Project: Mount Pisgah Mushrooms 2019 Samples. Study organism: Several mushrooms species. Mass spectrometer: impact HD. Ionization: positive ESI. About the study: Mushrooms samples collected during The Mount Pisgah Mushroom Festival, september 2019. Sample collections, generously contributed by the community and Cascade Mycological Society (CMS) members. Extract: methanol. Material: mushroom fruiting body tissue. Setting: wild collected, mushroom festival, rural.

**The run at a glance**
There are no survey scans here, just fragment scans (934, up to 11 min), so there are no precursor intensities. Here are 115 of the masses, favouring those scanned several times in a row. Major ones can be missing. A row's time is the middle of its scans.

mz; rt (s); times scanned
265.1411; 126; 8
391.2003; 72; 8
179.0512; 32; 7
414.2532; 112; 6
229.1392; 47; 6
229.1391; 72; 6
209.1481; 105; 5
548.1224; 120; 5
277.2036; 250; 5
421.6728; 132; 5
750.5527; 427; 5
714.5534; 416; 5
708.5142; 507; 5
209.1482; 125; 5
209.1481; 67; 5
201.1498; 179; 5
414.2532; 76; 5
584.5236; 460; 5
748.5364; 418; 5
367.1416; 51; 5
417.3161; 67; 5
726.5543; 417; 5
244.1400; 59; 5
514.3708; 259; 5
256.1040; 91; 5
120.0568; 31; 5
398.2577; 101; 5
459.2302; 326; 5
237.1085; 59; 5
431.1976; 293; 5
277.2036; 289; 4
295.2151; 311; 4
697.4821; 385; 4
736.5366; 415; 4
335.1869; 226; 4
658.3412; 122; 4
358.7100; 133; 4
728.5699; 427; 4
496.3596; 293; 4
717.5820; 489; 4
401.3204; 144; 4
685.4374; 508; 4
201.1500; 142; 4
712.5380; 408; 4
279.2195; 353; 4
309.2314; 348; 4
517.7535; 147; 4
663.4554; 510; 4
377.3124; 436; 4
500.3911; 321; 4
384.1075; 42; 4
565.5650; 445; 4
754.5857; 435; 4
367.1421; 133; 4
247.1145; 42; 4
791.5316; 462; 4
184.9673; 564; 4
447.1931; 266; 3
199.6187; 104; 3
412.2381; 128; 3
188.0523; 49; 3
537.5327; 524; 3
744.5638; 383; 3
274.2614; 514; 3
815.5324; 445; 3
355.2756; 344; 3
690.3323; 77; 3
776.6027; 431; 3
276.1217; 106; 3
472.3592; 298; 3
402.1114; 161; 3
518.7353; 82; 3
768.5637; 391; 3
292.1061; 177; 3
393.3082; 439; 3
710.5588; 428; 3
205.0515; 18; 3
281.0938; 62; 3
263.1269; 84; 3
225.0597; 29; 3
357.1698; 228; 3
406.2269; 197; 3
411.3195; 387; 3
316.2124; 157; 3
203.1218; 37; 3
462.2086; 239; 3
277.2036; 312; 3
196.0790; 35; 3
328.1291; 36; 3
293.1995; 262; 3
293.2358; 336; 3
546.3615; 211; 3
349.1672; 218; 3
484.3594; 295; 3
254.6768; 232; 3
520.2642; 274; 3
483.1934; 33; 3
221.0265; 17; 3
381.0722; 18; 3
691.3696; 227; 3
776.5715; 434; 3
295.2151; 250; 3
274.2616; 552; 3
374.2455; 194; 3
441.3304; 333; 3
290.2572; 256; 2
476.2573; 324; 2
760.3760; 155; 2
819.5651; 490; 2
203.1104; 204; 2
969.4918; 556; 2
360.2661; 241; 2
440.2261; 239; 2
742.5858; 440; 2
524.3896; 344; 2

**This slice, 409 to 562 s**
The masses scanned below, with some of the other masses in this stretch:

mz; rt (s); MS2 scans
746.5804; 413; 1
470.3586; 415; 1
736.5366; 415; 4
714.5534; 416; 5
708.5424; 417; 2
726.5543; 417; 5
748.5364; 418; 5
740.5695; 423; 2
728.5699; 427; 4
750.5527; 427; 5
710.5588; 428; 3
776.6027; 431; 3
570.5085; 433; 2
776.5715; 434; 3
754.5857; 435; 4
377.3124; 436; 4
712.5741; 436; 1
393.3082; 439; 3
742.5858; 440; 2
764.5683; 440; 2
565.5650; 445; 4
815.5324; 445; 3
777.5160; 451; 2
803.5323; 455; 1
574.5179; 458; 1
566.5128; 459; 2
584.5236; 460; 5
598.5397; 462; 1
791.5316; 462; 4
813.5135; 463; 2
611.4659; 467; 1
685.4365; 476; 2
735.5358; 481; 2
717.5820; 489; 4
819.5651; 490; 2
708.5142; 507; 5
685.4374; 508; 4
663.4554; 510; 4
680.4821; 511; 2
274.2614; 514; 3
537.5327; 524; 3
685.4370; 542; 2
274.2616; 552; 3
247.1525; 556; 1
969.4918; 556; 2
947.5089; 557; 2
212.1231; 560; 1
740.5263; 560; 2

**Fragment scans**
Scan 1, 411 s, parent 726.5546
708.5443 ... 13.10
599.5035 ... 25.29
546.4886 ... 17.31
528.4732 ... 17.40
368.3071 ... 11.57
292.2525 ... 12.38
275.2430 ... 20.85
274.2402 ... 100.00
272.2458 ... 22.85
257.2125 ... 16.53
Best ion formula, uncertain: C41H76NO9+.

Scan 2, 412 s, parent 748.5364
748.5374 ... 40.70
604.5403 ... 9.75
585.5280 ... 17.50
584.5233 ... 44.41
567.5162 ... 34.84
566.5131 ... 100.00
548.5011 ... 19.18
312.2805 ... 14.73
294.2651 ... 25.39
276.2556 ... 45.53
A weak lead: HexCer 35:3;O3, C41H75NO9, [M+Na]+. Another ion of the same compound would help confirm this.
Peak assignments: 584.5233 C35H70NO5+; 748.5374 C41H75NNaO9+ (precursor)

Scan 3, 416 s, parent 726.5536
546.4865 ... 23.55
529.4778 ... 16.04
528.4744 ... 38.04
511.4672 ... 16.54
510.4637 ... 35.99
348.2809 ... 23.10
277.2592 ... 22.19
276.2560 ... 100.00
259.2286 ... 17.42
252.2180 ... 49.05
Comes out with scan 2, and the two masses fit one molecule, C41H75NO9, as [M+Na]+ there and [M+H]+ here. That would make the ion C41H76NO9+.
Peak assignments: 259.2286 C18H29N+•; 348.2809 C26H36+•; 546.4865 C35H64NO3+

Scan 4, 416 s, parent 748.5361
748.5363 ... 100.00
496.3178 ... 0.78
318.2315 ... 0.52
Best ion formula, uncertain: C41H75NNaO9+. Another ion of the same compound would help confirm this.

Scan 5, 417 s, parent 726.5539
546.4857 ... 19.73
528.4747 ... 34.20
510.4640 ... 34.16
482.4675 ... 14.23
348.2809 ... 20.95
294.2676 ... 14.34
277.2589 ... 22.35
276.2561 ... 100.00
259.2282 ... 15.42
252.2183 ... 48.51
Appears at about the same time as scan 2, and together they fit one molecule, C41H75NO9, as [M+Na]+ there and [M+H]+ here. That would make the ion C41H76NO9+.

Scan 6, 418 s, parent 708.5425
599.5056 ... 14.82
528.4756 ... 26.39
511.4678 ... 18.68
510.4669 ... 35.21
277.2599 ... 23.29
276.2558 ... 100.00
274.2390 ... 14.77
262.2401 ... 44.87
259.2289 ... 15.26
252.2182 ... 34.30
Best ion formula, uncertain: C41H74NO8+. Another ion of the same compound would help confirm this.

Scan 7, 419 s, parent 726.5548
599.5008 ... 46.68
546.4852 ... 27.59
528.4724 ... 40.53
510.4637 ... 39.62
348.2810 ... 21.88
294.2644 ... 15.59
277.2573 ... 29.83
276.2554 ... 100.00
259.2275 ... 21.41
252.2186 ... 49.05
Appears at about the same time as scan 2, and the two masses fit one molecule, C41H75NO9, as [M+Na]+ there and [M+H]+ here. The ion is then C41H76NO9+.
Peak assignments: 259.2275 C15H31O3+; 348.2810 C26H36+•; 599.5008 C39H67O4+

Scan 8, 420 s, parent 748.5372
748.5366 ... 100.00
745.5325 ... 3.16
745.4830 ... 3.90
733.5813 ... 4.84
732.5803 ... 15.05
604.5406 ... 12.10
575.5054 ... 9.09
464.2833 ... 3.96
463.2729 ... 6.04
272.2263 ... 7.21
No annotation.

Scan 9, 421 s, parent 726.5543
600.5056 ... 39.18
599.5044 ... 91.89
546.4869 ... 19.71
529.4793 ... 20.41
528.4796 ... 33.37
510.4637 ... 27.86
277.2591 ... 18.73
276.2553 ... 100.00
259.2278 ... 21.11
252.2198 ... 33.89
Appears at about the same time as scan 2, and the two masses fit one molecule, C41H75NO9, as [M+Na]+ there and [M+H]+ here. Without that clue: Losses from the precursor: C6H12O6 to 546.4869.

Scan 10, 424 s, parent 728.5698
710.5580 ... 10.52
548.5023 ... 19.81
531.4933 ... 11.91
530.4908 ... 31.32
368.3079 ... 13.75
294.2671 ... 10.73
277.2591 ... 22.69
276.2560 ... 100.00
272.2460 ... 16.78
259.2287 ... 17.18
Best ion formula, uncertain: C41H78NO9+. This scan alone may not settle the call.

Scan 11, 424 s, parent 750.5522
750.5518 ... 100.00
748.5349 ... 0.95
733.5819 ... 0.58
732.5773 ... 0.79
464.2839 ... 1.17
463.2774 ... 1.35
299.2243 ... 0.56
Likely formula C41H77NO9 ([M+Na]+, ion C41H77NNaO9+). Class: Sphingolipids. This scan alone may not settle the call.
Peak assignments: 299.2243 C20H29NO+•; 750.5518 C41H77NNaO9+ (precursor)

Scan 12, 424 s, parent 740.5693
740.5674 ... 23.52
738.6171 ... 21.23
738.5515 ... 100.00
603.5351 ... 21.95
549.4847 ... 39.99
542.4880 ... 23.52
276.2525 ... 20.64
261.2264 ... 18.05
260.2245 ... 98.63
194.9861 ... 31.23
Best ion formula, uncertain: C42H78NO9+.

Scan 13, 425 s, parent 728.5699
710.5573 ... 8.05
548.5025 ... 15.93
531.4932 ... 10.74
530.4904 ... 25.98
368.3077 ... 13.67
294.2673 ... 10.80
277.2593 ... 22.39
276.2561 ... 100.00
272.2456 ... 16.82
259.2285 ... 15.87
Comes out with scan 11, and together they fit one molecule, C41H77NO9, as [M+Na]+ there and [M+H]+ here. The ion is then C41H78NO9+.

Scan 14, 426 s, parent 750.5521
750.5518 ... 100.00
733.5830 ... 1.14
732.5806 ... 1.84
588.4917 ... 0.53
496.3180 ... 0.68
Composition C41H77NNaO9+; not identified further. This scan alone may not settle the call.

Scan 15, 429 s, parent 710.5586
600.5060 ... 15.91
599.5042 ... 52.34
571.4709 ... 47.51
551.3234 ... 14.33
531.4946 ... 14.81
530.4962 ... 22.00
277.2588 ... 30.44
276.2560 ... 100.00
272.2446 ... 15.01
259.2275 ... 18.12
Best ion formula, uncertain: C41H76NO8+. This scan alone may not settle the call.

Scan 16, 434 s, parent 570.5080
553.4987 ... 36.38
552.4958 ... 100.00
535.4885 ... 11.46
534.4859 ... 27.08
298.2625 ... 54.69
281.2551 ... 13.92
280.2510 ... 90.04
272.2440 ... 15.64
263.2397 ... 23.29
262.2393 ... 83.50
Best ion formula, uncertain: C34H68NO5+. Some main peaks are unassigned, so the spectrum may be mixed.

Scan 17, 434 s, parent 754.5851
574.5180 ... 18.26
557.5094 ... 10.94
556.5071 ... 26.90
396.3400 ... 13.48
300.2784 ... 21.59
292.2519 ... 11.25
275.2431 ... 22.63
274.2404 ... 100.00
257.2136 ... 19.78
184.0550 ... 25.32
Losses from the precursor: C6H12O6 to 574.5180.

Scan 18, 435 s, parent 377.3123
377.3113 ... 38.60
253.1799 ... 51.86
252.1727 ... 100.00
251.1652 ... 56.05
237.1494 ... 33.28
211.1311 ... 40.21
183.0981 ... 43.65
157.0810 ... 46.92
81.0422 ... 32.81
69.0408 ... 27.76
No annotation.

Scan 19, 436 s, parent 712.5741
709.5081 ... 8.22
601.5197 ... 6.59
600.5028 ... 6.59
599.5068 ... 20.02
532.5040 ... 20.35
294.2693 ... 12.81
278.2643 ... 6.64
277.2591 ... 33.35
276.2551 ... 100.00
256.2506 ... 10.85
Best ion formula, uncertain: C41H78NO8+. Another ion of the same compound would help confirm this.

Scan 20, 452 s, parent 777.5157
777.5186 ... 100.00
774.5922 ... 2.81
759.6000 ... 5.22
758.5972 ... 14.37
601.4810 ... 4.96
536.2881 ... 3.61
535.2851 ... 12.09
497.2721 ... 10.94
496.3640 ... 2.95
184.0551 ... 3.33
Losses from the precursor: C6H8O6 to 601.4810.

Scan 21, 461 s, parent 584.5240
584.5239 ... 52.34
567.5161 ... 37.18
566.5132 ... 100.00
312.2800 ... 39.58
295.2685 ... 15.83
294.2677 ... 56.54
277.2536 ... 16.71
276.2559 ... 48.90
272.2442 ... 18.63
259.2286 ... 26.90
Losses from the precursor: H2O to 566.5132.

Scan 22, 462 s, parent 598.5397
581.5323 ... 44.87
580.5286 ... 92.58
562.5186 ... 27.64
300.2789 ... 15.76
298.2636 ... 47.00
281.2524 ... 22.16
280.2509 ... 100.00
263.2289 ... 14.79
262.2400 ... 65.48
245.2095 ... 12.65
Losses from the precursor: H2O to 580.5286, 2 H2O to 562.5186.

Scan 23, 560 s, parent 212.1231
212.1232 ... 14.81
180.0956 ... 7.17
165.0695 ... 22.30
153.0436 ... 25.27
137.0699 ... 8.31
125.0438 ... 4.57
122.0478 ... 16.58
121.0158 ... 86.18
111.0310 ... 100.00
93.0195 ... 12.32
Best ion formula, uncertain: C10H18N3S+. Some main peaks are unassigned, so the spectrum may be mixed.

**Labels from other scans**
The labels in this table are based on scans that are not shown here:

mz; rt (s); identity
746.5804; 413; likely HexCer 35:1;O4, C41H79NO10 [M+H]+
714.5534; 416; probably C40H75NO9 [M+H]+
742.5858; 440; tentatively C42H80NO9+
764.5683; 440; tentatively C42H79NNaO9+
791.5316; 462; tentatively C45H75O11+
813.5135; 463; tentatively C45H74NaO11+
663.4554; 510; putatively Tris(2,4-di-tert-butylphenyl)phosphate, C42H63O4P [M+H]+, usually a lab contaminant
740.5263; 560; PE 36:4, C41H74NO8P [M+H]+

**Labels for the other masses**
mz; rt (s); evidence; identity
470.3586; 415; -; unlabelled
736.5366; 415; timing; probably [M+Na]+ of the molecule that gives 714.5534 (C40H75NO9)
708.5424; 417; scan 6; tentatively C41H74NO8+
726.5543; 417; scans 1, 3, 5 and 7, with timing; probably [M+H]+ of the molecule that gives 748.5364 (tentatively HexCer 35:3;O3)
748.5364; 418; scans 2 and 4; tentatively HexCer 35:3;O3, C41H75NO9 [M+Na]+
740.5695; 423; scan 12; tentatively C42H78NO9+
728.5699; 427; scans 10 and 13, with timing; probably [M+H]+ of the molecule that gives 750.5527 (C41H77NO9)
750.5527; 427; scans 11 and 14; probably C41H77NO9 [M+Na]+
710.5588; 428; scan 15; tentatively C41H76NO8+
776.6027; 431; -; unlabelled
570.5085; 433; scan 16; tentatively C34H68NO5+ (the spectrum may be mixed)
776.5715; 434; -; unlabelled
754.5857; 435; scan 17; unlabelled
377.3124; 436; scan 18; unlabelled
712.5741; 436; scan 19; tentatively C41H78NO8+
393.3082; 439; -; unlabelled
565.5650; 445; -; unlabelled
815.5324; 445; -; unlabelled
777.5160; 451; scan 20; unlabelled
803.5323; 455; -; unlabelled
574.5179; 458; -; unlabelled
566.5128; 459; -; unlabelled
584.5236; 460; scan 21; unlabelled
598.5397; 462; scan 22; unlabelled
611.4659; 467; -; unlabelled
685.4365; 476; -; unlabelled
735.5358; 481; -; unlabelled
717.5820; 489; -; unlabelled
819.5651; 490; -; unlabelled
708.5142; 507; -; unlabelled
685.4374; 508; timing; probably [M+Na]+ of the molecule that gives 663.4554 (putatively Tris(2,4-di-tert-butylphenyl)phosphate), usually a lab contaminant
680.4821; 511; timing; probably [M+NH4]+ of the molecule that gives 663.4554 (putatively Tris(2,4-di-tert-butylphenyl)phosphate), usually a lab contaminant
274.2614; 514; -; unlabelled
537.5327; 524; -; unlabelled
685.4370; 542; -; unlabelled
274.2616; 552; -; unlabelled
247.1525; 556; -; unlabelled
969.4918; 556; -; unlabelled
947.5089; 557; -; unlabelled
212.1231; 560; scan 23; tentatively C10H18N3S+ (the spectrum may be mixed)

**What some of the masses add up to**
- At 416 s, 2 masses probably come from one molecule, C40H75NO9: 714.5534 [M+H]+ and 736.5366 [M+Na]+.
- At 418 s, 2 masses probably come from one molecule, tentatively HexCer 35:3;O3 (C41H75NO9): 748.5364 [M+Na]+ and 726.5543 [M+H]+.
- At 427 s, 2 masses probably come from one molecule, C41H77NO9: 750.5527 [M+Na]+ and 728.5699 [M+H]+.
- At 510 s, 3 masses probably come from one molecule, putatively Tris(2,4-di-tert-butylphenyl)phosphate (C42H63O4P), usually a lab contaminant: 663.4554 [M+H]+, 685.4374 [M+Na]+ and 680.4821 [M+NH4]+.